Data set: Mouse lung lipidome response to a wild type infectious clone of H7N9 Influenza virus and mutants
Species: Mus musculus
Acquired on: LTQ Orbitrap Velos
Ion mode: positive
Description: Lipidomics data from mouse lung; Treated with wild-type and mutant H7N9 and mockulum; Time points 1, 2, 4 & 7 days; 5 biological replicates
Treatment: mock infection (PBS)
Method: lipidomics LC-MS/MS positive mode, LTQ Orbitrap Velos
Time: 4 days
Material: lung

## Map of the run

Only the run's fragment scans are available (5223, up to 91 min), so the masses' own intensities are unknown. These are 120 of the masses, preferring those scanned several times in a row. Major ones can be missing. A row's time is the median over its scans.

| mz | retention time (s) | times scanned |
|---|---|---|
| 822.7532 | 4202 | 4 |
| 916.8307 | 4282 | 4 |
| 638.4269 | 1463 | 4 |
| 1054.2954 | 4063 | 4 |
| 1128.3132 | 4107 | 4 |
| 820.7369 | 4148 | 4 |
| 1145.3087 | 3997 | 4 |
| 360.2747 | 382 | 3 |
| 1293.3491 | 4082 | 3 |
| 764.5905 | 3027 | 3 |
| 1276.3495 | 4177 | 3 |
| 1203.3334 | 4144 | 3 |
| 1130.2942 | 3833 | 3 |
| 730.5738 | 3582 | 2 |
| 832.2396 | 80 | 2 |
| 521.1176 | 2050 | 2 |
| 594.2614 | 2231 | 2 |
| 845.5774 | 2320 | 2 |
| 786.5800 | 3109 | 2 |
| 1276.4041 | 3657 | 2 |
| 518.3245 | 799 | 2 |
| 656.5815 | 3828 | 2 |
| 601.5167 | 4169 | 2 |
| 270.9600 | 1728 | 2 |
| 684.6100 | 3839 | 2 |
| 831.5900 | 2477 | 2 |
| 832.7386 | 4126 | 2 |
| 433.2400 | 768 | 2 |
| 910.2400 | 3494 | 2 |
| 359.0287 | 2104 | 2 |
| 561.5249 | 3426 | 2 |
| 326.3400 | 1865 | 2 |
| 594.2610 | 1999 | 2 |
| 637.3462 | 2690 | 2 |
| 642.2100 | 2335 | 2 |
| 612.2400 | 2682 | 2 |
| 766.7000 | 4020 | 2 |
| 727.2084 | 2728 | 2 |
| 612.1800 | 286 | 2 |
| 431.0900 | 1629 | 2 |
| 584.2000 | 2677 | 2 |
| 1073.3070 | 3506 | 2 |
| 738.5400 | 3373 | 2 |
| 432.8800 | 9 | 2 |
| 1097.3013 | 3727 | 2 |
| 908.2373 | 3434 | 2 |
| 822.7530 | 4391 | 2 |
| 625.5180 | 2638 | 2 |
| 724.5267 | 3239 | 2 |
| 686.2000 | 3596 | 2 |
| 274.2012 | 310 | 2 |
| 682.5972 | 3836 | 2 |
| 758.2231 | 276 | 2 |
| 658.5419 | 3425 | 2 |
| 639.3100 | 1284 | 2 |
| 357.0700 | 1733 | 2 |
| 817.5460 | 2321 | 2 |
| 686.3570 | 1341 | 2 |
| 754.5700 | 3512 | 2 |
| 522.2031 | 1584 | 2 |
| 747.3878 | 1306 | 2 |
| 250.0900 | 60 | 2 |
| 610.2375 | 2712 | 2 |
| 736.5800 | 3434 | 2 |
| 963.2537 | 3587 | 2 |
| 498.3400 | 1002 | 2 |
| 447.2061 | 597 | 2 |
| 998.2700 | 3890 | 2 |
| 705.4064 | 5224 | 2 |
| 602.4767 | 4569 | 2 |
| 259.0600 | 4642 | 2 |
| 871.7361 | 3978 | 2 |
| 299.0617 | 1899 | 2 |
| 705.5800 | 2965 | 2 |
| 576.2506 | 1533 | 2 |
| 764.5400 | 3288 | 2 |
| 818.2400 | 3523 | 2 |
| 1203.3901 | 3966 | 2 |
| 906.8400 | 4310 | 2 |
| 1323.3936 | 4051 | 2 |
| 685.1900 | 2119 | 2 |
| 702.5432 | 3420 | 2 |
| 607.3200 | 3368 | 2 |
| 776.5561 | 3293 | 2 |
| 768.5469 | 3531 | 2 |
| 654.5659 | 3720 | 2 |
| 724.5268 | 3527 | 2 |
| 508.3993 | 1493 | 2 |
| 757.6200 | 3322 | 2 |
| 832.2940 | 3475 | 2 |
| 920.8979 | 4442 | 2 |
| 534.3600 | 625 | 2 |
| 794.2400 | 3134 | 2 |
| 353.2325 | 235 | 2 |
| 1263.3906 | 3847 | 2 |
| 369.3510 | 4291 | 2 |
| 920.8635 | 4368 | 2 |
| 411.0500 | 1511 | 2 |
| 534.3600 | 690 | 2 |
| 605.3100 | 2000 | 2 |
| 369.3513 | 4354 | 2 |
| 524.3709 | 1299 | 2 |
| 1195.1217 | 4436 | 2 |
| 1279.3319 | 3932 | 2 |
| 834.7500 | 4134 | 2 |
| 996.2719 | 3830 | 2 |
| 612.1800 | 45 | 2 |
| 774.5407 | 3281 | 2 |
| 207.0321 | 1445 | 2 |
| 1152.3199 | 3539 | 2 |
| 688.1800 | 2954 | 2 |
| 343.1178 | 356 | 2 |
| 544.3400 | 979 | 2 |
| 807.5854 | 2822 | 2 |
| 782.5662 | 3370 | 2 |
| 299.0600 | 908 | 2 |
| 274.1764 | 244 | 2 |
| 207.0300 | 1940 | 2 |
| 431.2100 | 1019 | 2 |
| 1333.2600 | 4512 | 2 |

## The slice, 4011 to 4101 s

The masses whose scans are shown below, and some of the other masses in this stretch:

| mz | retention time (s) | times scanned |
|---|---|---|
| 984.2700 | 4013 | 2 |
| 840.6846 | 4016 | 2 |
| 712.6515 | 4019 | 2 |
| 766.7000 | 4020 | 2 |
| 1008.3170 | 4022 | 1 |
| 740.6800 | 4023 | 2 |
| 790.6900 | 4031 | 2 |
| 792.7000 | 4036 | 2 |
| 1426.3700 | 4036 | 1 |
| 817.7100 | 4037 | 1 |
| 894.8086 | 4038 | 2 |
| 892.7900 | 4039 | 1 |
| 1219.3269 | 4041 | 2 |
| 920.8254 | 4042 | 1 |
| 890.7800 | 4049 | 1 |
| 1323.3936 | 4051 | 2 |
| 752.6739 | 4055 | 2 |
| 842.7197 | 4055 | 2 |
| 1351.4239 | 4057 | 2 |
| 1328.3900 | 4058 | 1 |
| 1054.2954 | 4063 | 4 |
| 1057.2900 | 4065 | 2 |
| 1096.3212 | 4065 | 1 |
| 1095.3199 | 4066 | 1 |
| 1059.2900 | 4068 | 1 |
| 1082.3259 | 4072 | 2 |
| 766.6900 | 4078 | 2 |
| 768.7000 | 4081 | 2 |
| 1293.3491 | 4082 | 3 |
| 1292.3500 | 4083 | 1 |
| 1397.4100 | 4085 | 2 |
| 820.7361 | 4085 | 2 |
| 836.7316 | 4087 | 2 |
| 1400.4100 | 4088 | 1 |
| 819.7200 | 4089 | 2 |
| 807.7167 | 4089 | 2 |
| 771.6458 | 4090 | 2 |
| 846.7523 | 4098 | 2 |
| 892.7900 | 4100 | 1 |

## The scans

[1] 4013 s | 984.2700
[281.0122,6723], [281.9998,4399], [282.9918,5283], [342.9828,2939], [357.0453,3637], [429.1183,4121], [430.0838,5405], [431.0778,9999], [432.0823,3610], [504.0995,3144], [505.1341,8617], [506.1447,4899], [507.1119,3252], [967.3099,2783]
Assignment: Reads as siloxane background ion. A better scan would help confirm this. Confidence 0.93.

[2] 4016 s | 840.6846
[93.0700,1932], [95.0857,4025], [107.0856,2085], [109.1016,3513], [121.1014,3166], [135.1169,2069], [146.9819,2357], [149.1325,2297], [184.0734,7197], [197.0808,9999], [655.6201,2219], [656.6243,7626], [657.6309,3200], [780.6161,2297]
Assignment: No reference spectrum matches. Formula: undetermined. By mass alone: 149.1325 C11H17+, 135.1169 C10H15+, 121.1014 C9H13+, 109.1016 C8H13+, 107.0856 C8H11+, 95.0857 C7H11+, 93.0700 C7H9+.

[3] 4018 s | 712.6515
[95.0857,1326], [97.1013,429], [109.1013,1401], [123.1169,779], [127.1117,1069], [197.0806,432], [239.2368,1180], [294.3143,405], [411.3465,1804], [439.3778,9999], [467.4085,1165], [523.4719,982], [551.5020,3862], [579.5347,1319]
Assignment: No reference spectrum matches. Formula: undetermined. By mass alone: 127.1117 C8H15O+, 123.1169 C9H15+, 109.1013 C8H13+, 95.0857 C7H11+.

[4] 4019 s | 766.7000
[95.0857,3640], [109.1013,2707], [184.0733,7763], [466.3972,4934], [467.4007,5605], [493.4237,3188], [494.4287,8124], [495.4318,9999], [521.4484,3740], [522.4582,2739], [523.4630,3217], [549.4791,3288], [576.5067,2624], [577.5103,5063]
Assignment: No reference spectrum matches. Formula: undetermined. By mass alone: 109.1013 C8H13+, 95.0857 C7H11+.

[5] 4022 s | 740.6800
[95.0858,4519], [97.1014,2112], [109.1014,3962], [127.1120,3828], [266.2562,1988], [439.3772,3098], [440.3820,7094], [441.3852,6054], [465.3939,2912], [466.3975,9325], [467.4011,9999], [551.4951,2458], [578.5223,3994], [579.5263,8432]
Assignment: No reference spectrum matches. Formula: undetermined. By mass alone: 127.1120 C8H15O+, 109.1014 C8H13+, 97.1014 C7H13+, 95.0858 C7H11+.

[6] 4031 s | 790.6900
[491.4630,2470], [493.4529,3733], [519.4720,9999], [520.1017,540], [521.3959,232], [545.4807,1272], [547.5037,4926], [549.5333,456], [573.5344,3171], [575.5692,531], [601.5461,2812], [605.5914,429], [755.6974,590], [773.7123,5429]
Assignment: Ion formula C49H92NO6+; adduct and structure open. A better scan would help confirm this.

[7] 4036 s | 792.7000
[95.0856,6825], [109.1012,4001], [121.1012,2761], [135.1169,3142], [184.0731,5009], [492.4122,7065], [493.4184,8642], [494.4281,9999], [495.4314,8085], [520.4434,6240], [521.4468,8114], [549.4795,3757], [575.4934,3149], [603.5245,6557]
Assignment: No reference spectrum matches. Formula: undetermined. By mass alone: 135.1169 C10H15+, 121.1012 C9H13+, 109.1012 C8H13+, 95.0856 C7H11+.

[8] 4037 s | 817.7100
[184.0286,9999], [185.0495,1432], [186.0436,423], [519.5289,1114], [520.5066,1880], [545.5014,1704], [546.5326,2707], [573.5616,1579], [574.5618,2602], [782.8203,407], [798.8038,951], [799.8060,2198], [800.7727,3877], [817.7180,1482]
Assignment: Ion formula probably C47H98N2O6P+. A better scan would help confirm this.

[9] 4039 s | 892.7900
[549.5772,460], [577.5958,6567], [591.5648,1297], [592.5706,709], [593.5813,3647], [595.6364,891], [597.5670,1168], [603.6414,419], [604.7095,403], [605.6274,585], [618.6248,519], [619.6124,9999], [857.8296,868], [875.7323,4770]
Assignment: Ion formula probably C55H104NO7+. What was isolated is the M+2 isotope of that ion.

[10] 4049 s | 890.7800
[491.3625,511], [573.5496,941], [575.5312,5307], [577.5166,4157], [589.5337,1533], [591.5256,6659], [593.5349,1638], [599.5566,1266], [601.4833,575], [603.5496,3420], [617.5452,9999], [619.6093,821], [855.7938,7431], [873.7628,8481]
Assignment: Ion formula C55H104NO7+; adduct and structure open. A better scan would help confirm this.

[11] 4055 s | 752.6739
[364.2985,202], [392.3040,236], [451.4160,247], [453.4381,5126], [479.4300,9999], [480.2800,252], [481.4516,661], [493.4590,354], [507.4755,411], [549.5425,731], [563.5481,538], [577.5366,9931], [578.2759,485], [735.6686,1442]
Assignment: Ion formula C46H90NO6+; adduct and structure open. A better scan would help confirm this.

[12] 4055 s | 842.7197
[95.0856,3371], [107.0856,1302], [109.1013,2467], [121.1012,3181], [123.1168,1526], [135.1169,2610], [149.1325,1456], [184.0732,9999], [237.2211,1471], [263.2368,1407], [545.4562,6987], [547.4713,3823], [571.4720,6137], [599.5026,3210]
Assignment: Level 3: TG 50:5 | C53H92O6 | [M+NH4]+. Only the total of carbons and double bonds is known.
Annotated peaks: 599.5026: C39H67O4+; 571.4720: C37H63O4+; 547.4713: C35H63O4+; 545.4562: C35H61O4+; 263.2368: C18H31O+; 237.2211: C16H29O+; 149.1325: C11H17+; 135.1169: C10H15+; 123.1168: C9H15+; 121.1012: C9H13+; 109.1013: C8H13+; 107.0856: C8H11+; 95.0856: C7H11+

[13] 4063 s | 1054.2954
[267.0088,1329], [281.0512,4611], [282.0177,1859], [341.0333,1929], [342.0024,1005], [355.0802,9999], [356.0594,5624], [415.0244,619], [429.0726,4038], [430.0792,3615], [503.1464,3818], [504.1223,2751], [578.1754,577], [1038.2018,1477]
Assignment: Reads as siloxane background ion. A better scan would help confirm this. Confidence 0.93.

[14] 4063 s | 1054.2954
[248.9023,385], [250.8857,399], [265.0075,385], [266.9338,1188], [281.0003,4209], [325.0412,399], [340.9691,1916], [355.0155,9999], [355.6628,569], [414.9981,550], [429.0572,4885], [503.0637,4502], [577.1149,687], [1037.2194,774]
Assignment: Reads as siloxane background ion. A better scan would help confirm this. Confidence 0.93.

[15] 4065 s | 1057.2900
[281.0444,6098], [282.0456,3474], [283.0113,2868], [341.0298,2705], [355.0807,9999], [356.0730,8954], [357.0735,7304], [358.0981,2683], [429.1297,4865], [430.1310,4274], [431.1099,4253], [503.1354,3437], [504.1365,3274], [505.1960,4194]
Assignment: Reads as siloxane background ion. A better scan would help confirm this. Confidence 0.93.

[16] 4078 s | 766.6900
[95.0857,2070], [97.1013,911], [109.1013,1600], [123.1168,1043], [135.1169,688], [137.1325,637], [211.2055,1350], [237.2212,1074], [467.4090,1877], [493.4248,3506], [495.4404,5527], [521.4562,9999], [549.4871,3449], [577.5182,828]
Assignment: triacylglycerol; TG 44:1; C47H88O6; [M+NH4]+.
Annotated peaks: 577.5182: C37H69O4+ (C10H23NO2 lost); 549.4871: C35H65O4+; 521.4562: C33H61O4+; 495.4404: C31H59O4+; 493.4248: C31H57O4+; 467.4090: C29H55O4+; 237.2212: C16H29O+; 211.2055: C14H27O+; 137.1325: C10H17+; 135.1169: C10H15+; 123.1168: C9H15+; 109.1013: C8H13+; 97.1013: C7H13+; 95.0857: C7H11+

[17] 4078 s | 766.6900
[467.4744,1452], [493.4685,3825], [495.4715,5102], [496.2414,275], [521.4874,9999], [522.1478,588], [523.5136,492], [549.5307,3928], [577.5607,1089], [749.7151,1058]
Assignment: Ion formula probably C47H92NO6+. A better scan would help confirm this. Some main peaks are unassigned, so the spectrum may be mixed.

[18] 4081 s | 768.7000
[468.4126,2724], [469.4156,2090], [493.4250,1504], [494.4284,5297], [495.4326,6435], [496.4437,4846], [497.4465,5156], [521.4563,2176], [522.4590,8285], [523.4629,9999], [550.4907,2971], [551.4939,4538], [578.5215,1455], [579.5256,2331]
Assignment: Ion formula probably C47H92NO6+. What was isolated is the M+2 isotope of that ion.

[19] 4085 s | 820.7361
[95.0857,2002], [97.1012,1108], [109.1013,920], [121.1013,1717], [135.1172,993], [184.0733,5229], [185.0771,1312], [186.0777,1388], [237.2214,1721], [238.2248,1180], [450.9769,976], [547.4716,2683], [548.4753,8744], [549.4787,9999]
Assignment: Level 3: TG 48:2 | C51H94O6 | [M+NH4]+.
Annotated peaks: 547.4716: C35H63O4+; 237.2214: C16H29O+; 135.1172: C10H15+; 121.1013: C9H13+; 109.1013: C8H13+; 97.1012: C7H13+; 95.0857: C7H11+

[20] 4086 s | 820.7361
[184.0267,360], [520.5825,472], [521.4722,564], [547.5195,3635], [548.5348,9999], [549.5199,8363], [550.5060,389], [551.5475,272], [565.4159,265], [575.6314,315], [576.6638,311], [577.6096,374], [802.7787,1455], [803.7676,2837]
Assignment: Ion formula C51H98NO6+; adduct and structure open. A better scan would help confirm this.

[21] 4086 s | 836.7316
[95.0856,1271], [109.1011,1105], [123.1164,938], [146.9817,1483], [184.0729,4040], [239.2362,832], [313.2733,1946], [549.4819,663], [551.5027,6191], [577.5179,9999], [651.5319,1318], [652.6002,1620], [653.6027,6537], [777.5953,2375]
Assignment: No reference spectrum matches. Formula: undetermined. By mass alone: 123.1164 C9H15+, 109.1011 C8H13+, 95.0856 C7H11+.

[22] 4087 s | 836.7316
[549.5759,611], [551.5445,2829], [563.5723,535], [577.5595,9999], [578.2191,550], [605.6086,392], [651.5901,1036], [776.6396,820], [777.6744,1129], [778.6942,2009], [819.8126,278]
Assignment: Ion formula probably C51H98NO7+. A better scan would help confirm this.

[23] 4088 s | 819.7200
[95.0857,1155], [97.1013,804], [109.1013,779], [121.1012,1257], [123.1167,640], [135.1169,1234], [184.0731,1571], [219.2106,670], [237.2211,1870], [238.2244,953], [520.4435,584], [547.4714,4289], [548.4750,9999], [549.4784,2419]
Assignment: C50H95N2O6+ fits the precursor's mass; [M+NH4]+ of C50H91NO6. Structure not assigned.
Annotated peaks: 547.4714: C35H63O4+; 237.2211: C16H29O+; 219.2106: C16H27+; 135.1169: C10H15+; 123.1167: C9H15+; 121.1012: C9H13+; 109.1013: C8H13+; 97.1013: C7H13+; 95.0857: C7H11+

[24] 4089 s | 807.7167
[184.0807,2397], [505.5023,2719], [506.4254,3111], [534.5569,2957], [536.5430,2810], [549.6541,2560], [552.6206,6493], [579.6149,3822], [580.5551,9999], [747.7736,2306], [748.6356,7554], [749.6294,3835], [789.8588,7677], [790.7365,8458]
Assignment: Ion formula probably C49H95N2O6+. Another ion of the same compound would help confirm this.

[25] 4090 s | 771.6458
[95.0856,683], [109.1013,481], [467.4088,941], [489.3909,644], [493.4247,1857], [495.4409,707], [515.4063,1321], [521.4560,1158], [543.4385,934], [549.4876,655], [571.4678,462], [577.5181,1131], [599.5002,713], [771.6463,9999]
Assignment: Likely formula C47H88O6 ([M+Na]+, ion C47H88NaO6+). Confidence 0.96.
Annotated peaks: 771.6463: precursor; 599.5002: C37H68NaO4+ (C10H20O2 lost); 571.4678: C35H64NaO4+; 543.4385: C33H60NaO4+; 515.4063: C31H56NaO4+; 489.3909: C29H54NaO4+; 109.1013: C8H13+; 95.0856: C7H11+

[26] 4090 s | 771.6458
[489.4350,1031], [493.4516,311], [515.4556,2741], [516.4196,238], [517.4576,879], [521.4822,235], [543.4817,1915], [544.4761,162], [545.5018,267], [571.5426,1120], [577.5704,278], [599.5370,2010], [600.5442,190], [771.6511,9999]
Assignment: Ion formula C47H88NaO6+; adduct and structure open. A better scan would help confirm this.

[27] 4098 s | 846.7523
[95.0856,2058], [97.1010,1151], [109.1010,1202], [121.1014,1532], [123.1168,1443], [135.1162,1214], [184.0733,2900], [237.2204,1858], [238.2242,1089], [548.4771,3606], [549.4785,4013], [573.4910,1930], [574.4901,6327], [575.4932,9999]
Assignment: Ion formula C53H100NO6+; adduct and structure open. Confidence 0.98.
Annotated peaks: 575.4932: C36H65NO4+•; 573.4910: C37H65O4+; 237.2204: C16H29O+; 135.1162: C10H15+; 123.1168: C9H15+; 121.1014: C9H13+; 109.1010: C8H13+; 97.1010: C7H13+; 95.0856: C7H11+

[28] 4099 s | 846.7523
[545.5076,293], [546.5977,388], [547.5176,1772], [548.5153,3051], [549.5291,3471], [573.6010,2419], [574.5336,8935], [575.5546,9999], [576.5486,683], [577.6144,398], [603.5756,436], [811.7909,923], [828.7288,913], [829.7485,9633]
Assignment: Ion formula probably C53H100NO6+. Confidence 0.78.
Annotated peaks: 829.7485: C53H99NO5+•; 574.5336: C38H70O3+•

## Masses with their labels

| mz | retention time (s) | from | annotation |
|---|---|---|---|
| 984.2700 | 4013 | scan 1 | probably a siloxane background ion |
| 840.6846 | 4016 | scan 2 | no label |
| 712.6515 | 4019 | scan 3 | no label |
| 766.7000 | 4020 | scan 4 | no label |
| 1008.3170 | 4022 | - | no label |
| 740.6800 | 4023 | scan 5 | no label |
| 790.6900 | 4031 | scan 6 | probably C49H92NO6+ |
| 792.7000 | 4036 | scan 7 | no label |
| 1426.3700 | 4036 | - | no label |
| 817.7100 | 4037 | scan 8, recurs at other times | tentatively C47H98N2O6P+ (perhaps background, or a peak's tail) |
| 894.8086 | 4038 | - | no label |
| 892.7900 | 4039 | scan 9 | perhaps an isotope peak of C55H104NO7+ |
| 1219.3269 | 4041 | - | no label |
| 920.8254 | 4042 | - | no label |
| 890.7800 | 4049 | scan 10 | probably C55H104NO7+ |
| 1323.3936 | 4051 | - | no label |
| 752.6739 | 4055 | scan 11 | probably C46H90NO6+ |
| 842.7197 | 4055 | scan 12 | TG 50:5, C53H92O6 [M+NH4]+ |
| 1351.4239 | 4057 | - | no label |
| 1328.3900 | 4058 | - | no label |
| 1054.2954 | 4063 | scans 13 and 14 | probably a siloxane background ion |
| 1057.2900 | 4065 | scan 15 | probably a siloxane background ion |
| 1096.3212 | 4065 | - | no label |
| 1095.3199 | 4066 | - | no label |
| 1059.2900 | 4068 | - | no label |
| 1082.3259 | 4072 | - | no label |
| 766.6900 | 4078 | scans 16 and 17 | TG 44:1, C47H88O6 [M+NH4]+ |
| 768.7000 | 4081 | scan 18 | perhaps an isotope peak of C47H92NO6+ |
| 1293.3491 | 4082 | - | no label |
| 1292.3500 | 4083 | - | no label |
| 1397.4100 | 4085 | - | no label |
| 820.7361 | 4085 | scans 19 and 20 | TG 48:2, C51H94O6 [M+NH4]+ |
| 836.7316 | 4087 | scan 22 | tentatively C51H98NO7+ |
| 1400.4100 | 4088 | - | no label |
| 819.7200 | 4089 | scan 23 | probably C50H91NO6 [M+NH4]+ |
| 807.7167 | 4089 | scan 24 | tentatively C49H95N2O6+ |
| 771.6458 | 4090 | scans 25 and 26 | probably C47H88O6 [M+Na]+ |
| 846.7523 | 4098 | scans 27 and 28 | C53H100NO6+ |
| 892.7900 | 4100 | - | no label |